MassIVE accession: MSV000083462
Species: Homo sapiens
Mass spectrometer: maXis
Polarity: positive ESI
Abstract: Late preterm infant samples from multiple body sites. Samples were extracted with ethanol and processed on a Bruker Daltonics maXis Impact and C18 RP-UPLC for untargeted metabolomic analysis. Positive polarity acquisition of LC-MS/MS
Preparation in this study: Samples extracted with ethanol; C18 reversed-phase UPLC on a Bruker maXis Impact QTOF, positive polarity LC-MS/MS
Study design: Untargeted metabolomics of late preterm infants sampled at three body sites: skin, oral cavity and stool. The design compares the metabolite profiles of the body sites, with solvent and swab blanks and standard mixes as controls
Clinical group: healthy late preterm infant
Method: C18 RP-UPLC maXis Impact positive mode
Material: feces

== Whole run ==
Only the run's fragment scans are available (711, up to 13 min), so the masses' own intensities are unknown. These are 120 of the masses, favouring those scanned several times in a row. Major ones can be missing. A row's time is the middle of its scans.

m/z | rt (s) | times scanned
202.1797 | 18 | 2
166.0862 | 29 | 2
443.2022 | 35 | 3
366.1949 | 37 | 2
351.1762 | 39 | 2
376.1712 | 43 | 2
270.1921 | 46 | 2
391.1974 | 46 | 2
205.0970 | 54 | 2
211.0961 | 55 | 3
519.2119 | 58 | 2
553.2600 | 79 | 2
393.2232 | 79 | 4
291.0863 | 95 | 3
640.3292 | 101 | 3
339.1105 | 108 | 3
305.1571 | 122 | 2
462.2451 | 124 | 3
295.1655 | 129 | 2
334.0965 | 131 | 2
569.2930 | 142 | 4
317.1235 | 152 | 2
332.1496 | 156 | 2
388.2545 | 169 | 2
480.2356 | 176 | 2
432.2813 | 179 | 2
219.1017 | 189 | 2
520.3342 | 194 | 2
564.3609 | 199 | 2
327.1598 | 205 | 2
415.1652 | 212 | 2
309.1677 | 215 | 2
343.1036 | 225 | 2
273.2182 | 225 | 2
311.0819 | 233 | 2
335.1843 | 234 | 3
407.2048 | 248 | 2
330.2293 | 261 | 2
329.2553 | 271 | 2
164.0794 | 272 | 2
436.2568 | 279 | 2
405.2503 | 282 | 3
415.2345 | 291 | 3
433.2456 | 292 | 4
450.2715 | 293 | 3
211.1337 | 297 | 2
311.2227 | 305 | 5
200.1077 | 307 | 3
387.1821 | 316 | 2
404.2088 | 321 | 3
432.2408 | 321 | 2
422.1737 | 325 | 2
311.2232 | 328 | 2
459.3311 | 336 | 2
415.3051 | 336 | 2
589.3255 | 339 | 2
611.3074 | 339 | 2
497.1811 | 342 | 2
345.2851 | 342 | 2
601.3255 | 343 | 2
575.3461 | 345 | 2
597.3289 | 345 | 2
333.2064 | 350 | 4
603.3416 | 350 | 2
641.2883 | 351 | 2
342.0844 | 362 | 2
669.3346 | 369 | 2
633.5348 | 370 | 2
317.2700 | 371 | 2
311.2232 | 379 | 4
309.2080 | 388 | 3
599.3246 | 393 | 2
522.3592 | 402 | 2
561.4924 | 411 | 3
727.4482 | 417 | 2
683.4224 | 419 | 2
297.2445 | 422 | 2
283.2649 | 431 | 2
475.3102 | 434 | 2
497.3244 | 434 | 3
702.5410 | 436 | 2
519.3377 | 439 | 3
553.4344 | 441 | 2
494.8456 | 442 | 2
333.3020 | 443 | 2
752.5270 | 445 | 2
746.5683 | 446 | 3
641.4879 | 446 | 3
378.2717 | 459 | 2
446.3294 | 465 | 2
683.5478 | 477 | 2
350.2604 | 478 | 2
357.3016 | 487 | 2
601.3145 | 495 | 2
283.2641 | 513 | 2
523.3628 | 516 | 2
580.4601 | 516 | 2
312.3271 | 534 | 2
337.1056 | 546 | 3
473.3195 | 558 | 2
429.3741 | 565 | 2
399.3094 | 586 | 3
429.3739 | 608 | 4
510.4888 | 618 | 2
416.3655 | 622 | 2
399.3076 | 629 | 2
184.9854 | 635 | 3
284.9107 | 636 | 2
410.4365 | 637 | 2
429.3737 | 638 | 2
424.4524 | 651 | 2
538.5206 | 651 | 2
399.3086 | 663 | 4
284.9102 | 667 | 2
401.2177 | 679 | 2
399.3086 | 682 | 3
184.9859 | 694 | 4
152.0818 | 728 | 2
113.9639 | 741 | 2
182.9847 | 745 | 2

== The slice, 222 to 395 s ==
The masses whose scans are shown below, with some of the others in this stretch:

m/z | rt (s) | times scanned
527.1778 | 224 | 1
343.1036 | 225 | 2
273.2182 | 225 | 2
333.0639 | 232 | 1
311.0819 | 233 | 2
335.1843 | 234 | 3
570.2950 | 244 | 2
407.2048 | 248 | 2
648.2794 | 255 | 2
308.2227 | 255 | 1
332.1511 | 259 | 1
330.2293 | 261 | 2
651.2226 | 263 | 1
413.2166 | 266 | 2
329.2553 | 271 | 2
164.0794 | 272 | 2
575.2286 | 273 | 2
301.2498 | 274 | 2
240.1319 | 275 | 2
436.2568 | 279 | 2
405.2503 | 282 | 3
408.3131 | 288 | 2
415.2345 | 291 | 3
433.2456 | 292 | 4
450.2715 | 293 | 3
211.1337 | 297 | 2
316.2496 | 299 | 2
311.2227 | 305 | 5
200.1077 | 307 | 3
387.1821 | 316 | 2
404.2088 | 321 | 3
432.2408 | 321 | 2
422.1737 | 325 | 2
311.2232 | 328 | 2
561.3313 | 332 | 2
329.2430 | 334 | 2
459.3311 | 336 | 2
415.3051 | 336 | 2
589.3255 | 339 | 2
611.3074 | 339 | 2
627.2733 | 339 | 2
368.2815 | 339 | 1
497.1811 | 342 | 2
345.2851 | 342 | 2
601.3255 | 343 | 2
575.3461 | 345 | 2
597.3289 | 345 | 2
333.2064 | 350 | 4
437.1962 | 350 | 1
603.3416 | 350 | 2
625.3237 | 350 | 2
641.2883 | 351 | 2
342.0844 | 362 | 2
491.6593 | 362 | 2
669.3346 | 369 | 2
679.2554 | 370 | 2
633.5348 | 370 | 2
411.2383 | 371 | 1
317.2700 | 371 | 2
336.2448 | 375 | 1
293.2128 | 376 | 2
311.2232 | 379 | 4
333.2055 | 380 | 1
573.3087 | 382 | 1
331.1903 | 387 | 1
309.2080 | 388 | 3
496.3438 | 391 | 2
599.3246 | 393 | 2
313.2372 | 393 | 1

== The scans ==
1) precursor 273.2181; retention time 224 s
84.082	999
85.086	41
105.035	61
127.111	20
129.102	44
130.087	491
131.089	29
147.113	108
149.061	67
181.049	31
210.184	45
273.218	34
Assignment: Lys-C8:0, C14H28N2O3, [M+H]+, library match (level 2). SMILES CCCCCCCC(=O)NC(CCCCN)C(=O)O.
Peak formulas, by exact mass:
  273.218 = precursor
  210.184 = C13H24NO+ (CH5NO2 lost)
  147.113 = C6H15N2O2+ (piece *NC(CCCCN)C(=O)O)
  130.087 = C6H12NO2+ (piece *C(CCCCN)C(=O)O)
  129.102 = C6H13N2O+ (C8H16O2 lost)
  127.111 = C8H15O+ (piece *C(=O)CCCCCCC)
  84.082 = C5H10N+ (C9H19NO3 lost)

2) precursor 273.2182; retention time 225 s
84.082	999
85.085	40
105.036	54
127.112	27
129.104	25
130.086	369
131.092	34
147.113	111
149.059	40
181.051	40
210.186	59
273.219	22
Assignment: C14H28N2O3, seen as [M+H]+. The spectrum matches Lys-C8:0, CCCCCCCC(=O)NC(CCCCN)C(=O)O (MSI level 2). No standard was run, so an isomer is possible.
Peak formulas, by exact mass:
  273.219 = precursor
  210.186 = C13H24NO+ (CH5NO2 lost)
  147.113 = C6H15N2O2+ (piece *NC(CCCCN)C(=O)O)
  130.086 = C6H12NO2+ (piece *C(CCCCN)C(=O)O)
  129.104 = C6H13N2O+ (C8H16O2 lost)
  127.112 = C8H15O+ (piece *C(=O)CCCCCCC)
  84.082 = C5H10N+ (C9H19NO3 lost)

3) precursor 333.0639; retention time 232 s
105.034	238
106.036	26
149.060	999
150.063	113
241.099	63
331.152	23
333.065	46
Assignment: Likely Sulfadimethoxine, COc1cc(NS(=O)(=O)c2ccc(N)cc2)nc(OC)n1 (C12H14N4O4S, [M+Na]+). This ion alone may not settle the call. (p = 0.74).
Peak formulas, by exact mass:
  333.065 = precursor
  149.060 = C9H9O2+ (C3H5N4NaO2S lost)
  105.034 = C7H5O+

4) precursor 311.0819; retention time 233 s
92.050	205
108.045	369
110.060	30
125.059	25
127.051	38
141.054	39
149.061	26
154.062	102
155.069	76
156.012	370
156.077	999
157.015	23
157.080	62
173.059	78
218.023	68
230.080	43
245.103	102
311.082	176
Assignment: Comes out with scan 3, and the two masses fit one molecule, C12H14N4O4S, as [M+Na]+ there and [M+H]+ here. That would make the ion C12H15N4O4S+.
Peak formulas, by exact mass:
  311.082 = precursor
  245.103 = C12H13N4O2+ (H2O2S lost)
  218.023 = C6H8N3O4S+ (C6H7N lost)
  156.077 = C6H10N3O2+ (C6H5NO2S lost)
  156.012 = C6H6NO2S+ (C6H9N3O2 lost)
  154.062 = C6H8N3O2+ (C6H7NO2S lost)
  108.045 = C6H6NO+
  92.050 = C6H6N+

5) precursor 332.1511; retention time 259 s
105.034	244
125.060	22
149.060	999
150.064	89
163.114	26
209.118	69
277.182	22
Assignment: C18H18O5, seen as [M+NH4]+; assigned to Diethylene glycol dibenzoate, O=C(OCCOCCOC(=O)c1ccccc1)c1ccccc1. (p = 0.96).
Peak formulas, by exact mass:
  209.118 = C12H17O3+ (C6H5NO2 lost)
  149.060 = C9H9O2+ (piece *CCOC(=O)c1ccccc1)
  105.034 = C7H5O+ benzoyl
Structure candidates for C18H18O5 [M+NH4]+, most likely first:
  Diethylene glycol dibenzoate, O=C(OCCOCCOC(=O)c1ccccc1)c1ccccc1 (0.96)
  something else (0.04)

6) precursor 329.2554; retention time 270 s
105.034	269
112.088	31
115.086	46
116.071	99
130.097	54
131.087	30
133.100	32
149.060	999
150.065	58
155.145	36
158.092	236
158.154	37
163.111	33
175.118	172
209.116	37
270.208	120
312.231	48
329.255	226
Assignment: Level 4: C16H32N4O3 | [M+H]+.
Peak formulas, by exact mass:
  329.255 = precursor
  312.231 = C16H30N3O3+ (NH3 lost)
  270.208 = C15H28NO3+ (CH5N3 lost)
  175.118 = C6H15N4O2+ (C10H18O lost)
  158.092 = C6H12N3O2+ (C10H21NO lost)
  149.060 = C9H9O2+
  130.097 = C5H12N3O+ (C11H21NO2 lost)
  116.071 = C5H10NO2+
  115.086 = C5H11N2O+
  105.034 = C7H5O+

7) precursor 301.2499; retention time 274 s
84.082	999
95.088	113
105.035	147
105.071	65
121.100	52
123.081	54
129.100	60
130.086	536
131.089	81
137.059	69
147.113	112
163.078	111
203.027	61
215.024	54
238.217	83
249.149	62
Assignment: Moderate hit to Lys-C10:0, CCCCCCCCCC(=O)NC(CCCCN)C(=O)O; C16H32N2O3 as [M+H]+. The formula is firmer than the structure.
Peak formulas, by exact mass:
  238.217 = C15H28NO+ (CH5NO2 lost)
  147.113 = C6H15N2O2+ (C10H18O lost)
  130.086 = C6H12NO2+ (C10H21NO lost)
  84.082 = C5H10N+

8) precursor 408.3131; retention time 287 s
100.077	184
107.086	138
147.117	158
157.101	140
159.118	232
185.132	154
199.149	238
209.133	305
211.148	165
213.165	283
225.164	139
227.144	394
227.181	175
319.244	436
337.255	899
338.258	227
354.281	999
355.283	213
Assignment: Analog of glycocholic acid (CC(CCC(=O)NCC(=O)O)C1CCC2C3C(O)CC4CC(O)CCC4(C)C3CC(O)C12C); mass difference -58.0055, -C2H2O2. Likely C24H41NO4, observed as [M+H]+. The formula is firmer than the structure.
Peak formulas, by exact mass:
  354.281 = C24H36NO+ (3 H2O lost)
  337.255 = C24H33O+
  319.244 = C24H31+
  213.165 = C16H21+
  211.148 = C16H19+
  209.133 = C16H17+
  199.149 = C15H19+
  185.132 = C14H17+
  159.118 = C12H15+
  157.101 = C12H13+
  147.117 = C11H15+
  107.086 = C8H11+
  100.077 = C5H10NO+

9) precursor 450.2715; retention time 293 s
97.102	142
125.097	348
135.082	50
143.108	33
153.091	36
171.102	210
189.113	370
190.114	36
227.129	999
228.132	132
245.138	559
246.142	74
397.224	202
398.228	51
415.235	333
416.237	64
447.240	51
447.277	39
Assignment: Tentative composition C21H40NO9+.
Peak formulas, by exact mass:
  415.235 = C21H35O8+ (H2O + NH3 lost)
  397.224 = C21H33O7+ (2 H2O + NH3 lost)
  245.138 = C12H21O5+
  227.129 = C12H19O4+
  189.113 = C9H17O4+
  171.102 = C9H15O3+
  135.082 = C9H11O+
  125.097 = C8H13O+
  97.102 = C7H13+

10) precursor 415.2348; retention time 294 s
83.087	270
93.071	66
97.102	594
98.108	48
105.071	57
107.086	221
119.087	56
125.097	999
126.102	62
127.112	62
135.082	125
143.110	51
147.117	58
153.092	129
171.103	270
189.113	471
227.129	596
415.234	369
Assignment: The ion is C21H35O8+. (p = 0.94).
Peak formulas, by exact mass:
  415.234 = precursor
  227.129 = C12H19O4+ (C9H16O4 lost)
  189.113 = C9H17O4+
  171.103 = C9H15O3+
  153.092 = C9H13O2+
  147.117 = C11H15+
  135.082 = C9H11O+
  127.112 = C8H15O+
  125.097 = C8H13O+
  119.087 = C9H11+
  107.086 = C8H11+
  105.071 = C8H9+
  97.102 = C7H13+
  93.071 = C7H9+
  83.087 = C6H11+

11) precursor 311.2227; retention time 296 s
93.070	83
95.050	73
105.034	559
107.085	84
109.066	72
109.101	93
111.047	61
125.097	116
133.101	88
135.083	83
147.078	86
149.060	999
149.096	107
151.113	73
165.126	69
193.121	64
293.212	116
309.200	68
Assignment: Tentative composition C18H31O4+. (p = 0.72).
Peak formulas, by exact mass:
  293.212 = C18H29O3+ (H2O lost)
  193.121 = C12H17O2+ (C6H14O2 lost)
  151.113 = C10H15O+ (C8H16O3 lost)
  149.096 = C10H13O+ (C8H18O3 lost)
  149.060 = C9H9O2+
  133.101 = C10H13+ (C8H18O4 lost)
  125.097 = C8H13O+ (C10H18O3 lost)
  109.101 = C8H13+
  109.066 = C7H9O+
  107.085 = C8H11+
  105.034 = C7H5O+
  95.050 = C6H7O+
  93.070 = C7H9+

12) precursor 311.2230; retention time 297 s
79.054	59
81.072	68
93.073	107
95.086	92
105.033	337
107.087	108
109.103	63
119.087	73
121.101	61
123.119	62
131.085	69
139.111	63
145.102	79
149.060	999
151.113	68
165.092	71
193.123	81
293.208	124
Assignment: The ion is C18H31O4+. (p = 0.99).
Peak formulas, by exact mass:
  293.208 = C18H29O3+ (H2O lost)
  193.123 = C12H17O2+ (C6H14O2 lost)
  165.092 = C10H13O2+ (C8H18O2 lost)
  151.113 = C10H15O+ (C8H16O3 lost)
  149.060 = C9H9O2+
  145.102 = C11H13+
  139.111 = C9H15O+ (C9H16O3 lost)
  131.085 = C10H11+
  123.119 = C9H15+ (C9H16O4 lost)
  121.101 = C9H13+ (C9H18O4 lost)
  119.087 = C9H11+ (C9H20O4 lost)
  109.103 = C8H13+
  107.087 = C8H11+
  105.033 = C7H5O+
  95.086 = C7H11+
  81.072 = C6H9+
  79.054 = C6H7+

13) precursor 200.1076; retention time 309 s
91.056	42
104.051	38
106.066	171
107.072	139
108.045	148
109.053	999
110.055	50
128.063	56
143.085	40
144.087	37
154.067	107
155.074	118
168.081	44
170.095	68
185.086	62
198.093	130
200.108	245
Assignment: Likely formula C13H13NO ([M+H]+, ion C13H14NO+). (p = 0.96).
Peak formulas, by exact mass:
  200.108 = precursor
  170.095 = C12H12N+ (CH2O lost)
  168.081 = C12H10N+ (CH4O lost)
  154.067 = C11H8N+ (C2H6O lost)
  143.085 = C11H11+ (C2H3NO lost)
  108.045 = C6H6NO+ (C7H8 lost)
  106.066 = C7H8N+ (C6H6O lost)
  91.056 = C7H7+ (C6H7NO lost)

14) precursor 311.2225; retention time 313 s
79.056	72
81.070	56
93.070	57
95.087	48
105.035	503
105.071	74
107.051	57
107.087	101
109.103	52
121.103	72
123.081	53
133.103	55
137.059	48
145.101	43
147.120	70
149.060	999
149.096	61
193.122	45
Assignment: The ion is C18H31O4+. (p = 0.99).
Peak formulas, by exact mass:
  193.122 = C12H17O2+ (C6H14O2 lost)
  149.096 = C10H13O+ (C8H18O3 lost)
  149.060 = C9H9O2+
  145.101 = C11H13+
  137.059 = C8H9O2+ (C10H22O2 lost)
  133.103 = C10H13+ (C8H18O4 lost)
  123.081 = C8H11O+ (C10H20O3 lost)
  121.103 = C9H13+ (C9H18O4 lost)
  109.103 = C8H13+
  107.087 = C8H11+
  107.051 = C7H7O+
  105.071 = C8H9+
  105.035 = C7H5O+
  95.087 = C7H11+
  93.070 = C7H9+
  81.070 = C6H9+
  79.056 = C6H7+

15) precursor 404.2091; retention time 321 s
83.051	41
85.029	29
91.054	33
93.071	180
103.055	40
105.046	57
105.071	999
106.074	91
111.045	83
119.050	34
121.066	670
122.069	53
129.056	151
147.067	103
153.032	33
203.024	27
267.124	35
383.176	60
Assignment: Likely formula C22H26O6 ([M+NH4]+, ion C22H30NO6+). (p = 0.95).
Peak formulas, by exact mass:
  147.067 = C6H11O4+
  129.056 = C6H9O3+
  121.066 = C8H9O+
  111.045 = C6H7O2+
  105.071 = C8H9+
  93.071 = C7H9+
  83.051 = C5H7O+
Structure candidates for C22H26O6 [M+NH4]+, most likely first:
  Cc1ccc(C2OC3COC(c4ccc(C)cc4)OC3C(C(O)CO)O2)cc1 (0.47)
  Cc1ccc(C2OCC(C(O)C(O)C3COC(c4ccc(C)cc4)O3)O2)cc1 (0.09)
  Cc1ccccc1C1OC2COC(c3ccccc3C)OC2C(C(O)CO)O1 (0.04)
  Cc1ccc(C2OCC(C3OC(c4ccc(C)cc4)OC3C(O)CO)O2)cc1 (0.03)
  something else (0.37)

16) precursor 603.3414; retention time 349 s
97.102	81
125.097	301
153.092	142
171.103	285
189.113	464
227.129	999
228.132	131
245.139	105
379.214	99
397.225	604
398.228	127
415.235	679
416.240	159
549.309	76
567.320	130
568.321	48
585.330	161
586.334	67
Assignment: Tentative composition C30H51O12+.
Peak formulas, by exact mass:
  585.330 = C30H49O11+ (H2O lost)
  567.320 = C30H47O10+ (2 H2O lost)
  549.309 = C30H45O9+ (3 H2O lost)
  415.235 = C21H35O8+ (C9H16O4 lost)
  397.225 = C21H33O7+
  379.214 = C21H31O6+
  245.139 = C12H21O5+
  227.129 = C12H19O4+
  189.113 = C9H17O4+
  171.103 = C9H15O3+
  153.092 = C9H13O2+
  125.097 = C8H13O+
  97.102 = C7H13+

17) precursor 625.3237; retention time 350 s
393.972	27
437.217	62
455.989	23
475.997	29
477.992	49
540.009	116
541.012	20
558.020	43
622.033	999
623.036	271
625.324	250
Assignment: Tentative composition C30H50NaO12+. This scan alone may not settle the call. Much of the strong signal is not assigned to this ion.

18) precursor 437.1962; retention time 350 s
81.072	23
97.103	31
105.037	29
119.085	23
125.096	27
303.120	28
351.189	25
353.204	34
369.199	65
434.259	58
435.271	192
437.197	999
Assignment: Tentative composition C24H30NaO6+. This scan alone may not settle the call.

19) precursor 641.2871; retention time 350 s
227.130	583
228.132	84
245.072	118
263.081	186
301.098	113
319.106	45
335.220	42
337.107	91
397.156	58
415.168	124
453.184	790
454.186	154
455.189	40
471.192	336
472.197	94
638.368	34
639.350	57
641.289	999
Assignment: Formula candidates: C37H41N2O8+ 0.14. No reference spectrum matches.

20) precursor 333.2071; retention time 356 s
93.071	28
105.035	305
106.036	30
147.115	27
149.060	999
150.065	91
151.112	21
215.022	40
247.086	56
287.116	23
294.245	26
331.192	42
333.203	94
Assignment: Tentative composition C18H30NaO4+. This ion alone may not settle the call. (p = 0.89).
Peak formulas, by exact mass:
  333.203 = precursor
  149.060 = C9H9O2+
  105.035 = C7H5O+

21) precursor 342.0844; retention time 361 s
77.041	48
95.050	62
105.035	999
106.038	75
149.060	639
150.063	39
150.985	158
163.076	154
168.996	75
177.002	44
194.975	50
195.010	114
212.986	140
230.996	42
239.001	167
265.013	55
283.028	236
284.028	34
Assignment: Formula candidates: C13H17N3O6P+ 0.10. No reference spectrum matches.

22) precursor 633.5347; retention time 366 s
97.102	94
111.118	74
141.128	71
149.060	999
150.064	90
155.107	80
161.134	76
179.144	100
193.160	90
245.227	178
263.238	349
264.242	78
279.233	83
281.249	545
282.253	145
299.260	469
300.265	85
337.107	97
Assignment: Tentative composition C36H73O8+. This scan alone may not settle the call. (p = 0.88).
Peak formulas, by exact mass:
  299.260 = C18H35O3+
  281.249 = C18H33O2+
  279.233 = C18H31O2+
  263.238 = C18H31O+
  245.227 = C18H29+
  193.160 = C13H21O+
  179.144 = C12H19O+
  161.134 = C12H17+
  155.107 = C9H15O2+
  149.060 = C9H9O2+
  141.128 = C9H17O+
  111.118 = C8H15+
  97.102 = C7H13+

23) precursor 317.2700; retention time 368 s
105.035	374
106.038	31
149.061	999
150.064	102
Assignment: Likely formula C18H36O4 ([M+H]+, ion C18H37O4+).

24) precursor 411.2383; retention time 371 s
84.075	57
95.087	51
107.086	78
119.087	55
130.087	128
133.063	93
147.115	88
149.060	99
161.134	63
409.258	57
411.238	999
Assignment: The ion is C20H36NaO7+. This ion alone may not settle the call. (p = 0.91).
Peak formulas, by exact mass:
  411.238 = precursor
  161.134 = C12H17+
  149.060 = C9H9O2+
  133.063 = C7H10NaO+
  119.087 = C9H11+
  107.086 = C8H11+
  95.087 = C7H11+

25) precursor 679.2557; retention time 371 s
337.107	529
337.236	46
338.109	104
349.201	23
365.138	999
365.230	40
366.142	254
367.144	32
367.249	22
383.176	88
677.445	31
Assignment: Likely formula C19H20O5 ([2M+Na]+, ion C38H40NaO10+). This ion alone may not settle the call. (p = 0.72)

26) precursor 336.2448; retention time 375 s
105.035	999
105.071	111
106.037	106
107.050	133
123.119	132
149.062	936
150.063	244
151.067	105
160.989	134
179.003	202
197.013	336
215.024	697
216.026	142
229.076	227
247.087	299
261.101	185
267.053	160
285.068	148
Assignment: By mass alone: 123.119 C9H15+. Formula: undetermined. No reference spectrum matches.

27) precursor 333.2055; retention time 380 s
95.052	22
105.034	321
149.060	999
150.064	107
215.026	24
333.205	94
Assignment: Likely formula C18H30O4 ([M+Na]+, ion C18H30NaO4+). This ion alone may not settle the call. (p = 0.83).
Peak formulas, by exact mass:
  333.205 = precursor
  149.060 = C9H9O2+
  105.034 = C7H5O+

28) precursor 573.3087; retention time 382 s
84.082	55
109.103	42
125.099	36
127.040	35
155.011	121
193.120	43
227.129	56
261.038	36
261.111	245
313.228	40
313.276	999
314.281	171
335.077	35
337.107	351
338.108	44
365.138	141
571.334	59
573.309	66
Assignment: Tentatively the lipid LPI 16:0 (C25H49O12P, [M+H]+). (p = 0.57).
Peak formulas, by exact mass:
  573.309 = precursor
  313.276 = C19H37O3+
  227.129 = C12H19O4+
  155.011 = C3H8O5P+
  109.103 = C8H13+

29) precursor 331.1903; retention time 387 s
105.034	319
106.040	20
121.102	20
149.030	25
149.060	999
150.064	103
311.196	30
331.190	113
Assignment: [M+Na]+ of C18H28O4; best candidate, uncertain: 2-(2-heptoxyethoxy)ethyl benzoate, CCCCCCCOCCOCCOC(=O)c1ccccc1. (p = 0.58).
Peak formulas, by exact mass:
  331.190 = precursor
  149.060 = C9H9O2+ (C9H19NaO2 lost)
  105.034 = C7H5O+
Structure candidates for C18H28O4 [M+Na]+, most likely first:
  2-(2-heptoxyethoxy)ethyl benzoate, CCCCCCCOCCOCCOC(=O)c1ccccc1 (0.58)
  something else (0.42)

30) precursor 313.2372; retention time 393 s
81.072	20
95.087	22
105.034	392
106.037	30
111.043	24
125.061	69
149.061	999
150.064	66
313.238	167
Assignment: Formula candidates: C18H33O4+ 0.69. Top candidate: [M+H]+ of C18H32O4. If C18H33O4+: assigned product ions: 149.061 C9H9O2+, 125.061 C7H9O2+, 105.034 C7H5O+. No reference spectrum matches.

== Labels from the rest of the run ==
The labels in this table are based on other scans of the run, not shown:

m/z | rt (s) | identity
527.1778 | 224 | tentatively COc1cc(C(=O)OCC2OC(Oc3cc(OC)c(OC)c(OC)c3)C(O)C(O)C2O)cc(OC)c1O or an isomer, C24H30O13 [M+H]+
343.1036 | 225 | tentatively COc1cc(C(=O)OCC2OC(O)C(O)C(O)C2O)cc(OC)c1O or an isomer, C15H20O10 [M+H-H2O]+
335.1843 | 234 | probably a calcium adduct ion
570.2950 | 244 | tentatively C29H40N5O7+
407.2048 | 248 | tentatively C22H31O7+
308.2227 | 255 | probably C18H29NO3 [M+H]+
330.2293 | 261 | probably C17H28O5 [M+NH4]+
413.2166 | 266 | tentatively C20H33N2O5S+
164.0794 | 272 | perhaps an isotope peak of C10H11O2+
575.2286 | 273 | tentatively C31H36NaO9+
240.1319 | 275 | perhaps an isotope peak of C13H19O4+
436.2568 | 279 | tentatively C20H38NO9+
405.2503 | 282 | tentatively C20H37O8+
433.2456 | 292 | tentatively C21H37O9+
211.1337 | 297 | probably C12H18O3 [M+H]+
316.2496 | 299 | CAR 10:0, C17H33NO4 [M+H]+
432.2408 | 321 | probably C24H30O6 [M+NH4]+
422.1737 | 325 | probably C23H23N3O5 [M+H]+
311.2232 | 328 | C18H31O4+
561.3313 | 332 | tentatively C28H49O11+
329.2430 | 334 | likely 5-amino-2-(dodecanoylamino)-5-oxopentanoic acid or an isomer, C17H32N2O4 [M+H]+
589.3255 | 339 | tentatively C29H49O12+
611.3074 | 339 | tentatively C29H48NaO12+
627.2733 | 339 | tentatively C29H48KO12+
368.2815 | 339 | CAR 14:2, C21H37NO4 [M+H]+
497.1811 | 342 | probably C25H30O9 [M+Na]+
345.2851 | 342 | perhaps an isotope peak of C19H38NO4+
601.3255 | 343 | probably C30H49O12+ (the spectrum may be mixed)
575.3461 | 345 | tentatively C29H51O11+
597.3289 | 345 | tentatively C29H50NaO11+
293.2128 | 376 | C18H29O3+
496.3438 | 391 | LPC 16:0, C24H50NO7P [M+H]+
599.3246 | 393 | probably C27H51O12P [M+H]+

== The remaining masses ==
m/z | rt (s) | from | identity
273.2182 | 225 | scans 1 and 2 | putatively Lys-C8:0, C14H28N2O3 [M+H]+
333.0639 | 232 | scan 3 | likely Sulfadimethoxine, C12H14N4O4S [M+Na]+, often an added standard
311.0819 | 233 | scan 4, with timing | probably [M+H]+ of the molecule that gives 333.0639 (likely Sulfadimethoxine), often an added standard
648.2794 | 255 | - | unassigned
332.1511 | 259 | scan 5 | Diethylene glycol dibenzoate, C18H18O5 [M+NH4]+, usually a lab contaminant
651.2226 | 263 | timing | probably [2M+Na]+ of the molecule that gives 332.1511 (Diethylene glycol dibenzoate), usually a lab contaminant
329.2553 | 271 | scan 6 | probably C16H32N4O3 [M+H]+
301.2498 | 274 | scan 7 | tentatively Lys-C10:0 or an isomer, C16H32N2O3 [M+H]+
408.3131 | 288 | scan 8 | probably C24H41NO4 [M+H]+
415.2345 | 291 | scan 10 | C21H35O8+
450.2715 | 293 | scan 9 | tentatively C21H40NO9+
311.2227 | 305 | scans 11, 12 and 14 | tentatively C18H31O4+
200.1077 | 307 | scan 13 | probably C13H13NO [M+H]+
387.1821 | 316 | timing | probably [M+H]+ of the molecule that gives 404.2088 (C22H26O6)
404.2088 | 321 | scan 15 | probably C22H26O6 [M+NH4]+
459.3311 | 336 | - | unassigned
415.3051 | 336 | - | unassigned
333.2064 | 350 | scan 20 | tentatively C18H30NaO4+
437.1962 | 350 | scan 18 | tentatively C24H30NaO6+
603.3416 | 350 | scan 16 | tentatively C30H51O12+
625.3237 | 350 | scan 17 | tentatively C30H50NaO12+ (the spectrum may be mixed)
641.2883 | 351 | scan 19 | unassigned
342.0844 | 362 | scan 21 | unassigned
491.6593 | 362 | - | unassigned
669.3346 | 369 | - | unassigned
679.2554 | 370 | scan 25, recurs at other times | probably C19H20O5 [2M+Na]+ (perhaps background, or a peak's tail)
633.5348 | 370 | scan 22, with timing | probably [2M+H]+ of the molecule that gives 317.2700 (C18H36O4)
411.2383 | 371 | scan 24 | probably C20H36NaO7+
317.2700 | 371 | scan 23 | probably C18H36O4 [M+H]+
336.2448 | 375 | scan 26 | unassigned
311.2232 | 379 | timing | probably [M+H]+ of the molecule that gives 333.2055 (C18H30O4)
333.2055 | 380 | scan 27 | probably C18H30O4 [M+Na]+
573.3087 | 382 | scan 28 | tentatively LPI 16:0, C25H49O12P [M+H]+
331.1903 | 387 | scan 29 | tentatively 2-(2-heptoxyethoxy)ethyl benzoate, C18H28O4 [M+Na]+, usually a lab contaminant
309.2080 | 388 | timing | probably [M+H]+ of the molecule that gives 331.1903 (tentatively 2-(2-heptoxyethoxy)ethyl benzoate), usually a lab contaminant
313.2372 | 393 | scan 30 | unassigned

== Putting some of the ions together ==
- At 232 s, 2 masses probably come from one molecule, likely Sulfadimethoxine (C12H14N4O4S), often an added standard: 333.0639 [M+Na]+ and 311.0819 [M+H]+.
- At 259 s, 2 masses probably come from one molecule, Diethylene glycol dibenzoate (C18H18O5), usually a lab contaminant: 332.1511 [M+NH4]+ and 651.2226 [2M+Na]+.
- At 321 s, 2 masses probably come from one molecule, C22H26O6: 404.2088 [M+NH4]+ and 387.1821 [M+H]+.
- At 371 s, 2 masses probably come from one molecule, C18H36O4: 317.2700 [M+H]+ and 633.5348 [2M+H]+.
- At 380 s, 2 masses probably come from one molecule, C18H30O4: 333.2055 [M+Na]+ and 311.2232 [M+H]+.
- At 387 s, 2 masses probably come from one molecule, tentatively 2-(2-heptoxyethoxy)ethyl benzoate (C18H28O4), usually a lab contaminant: 331.1903 [M+Na]+ and 309.2080 [M+H]+.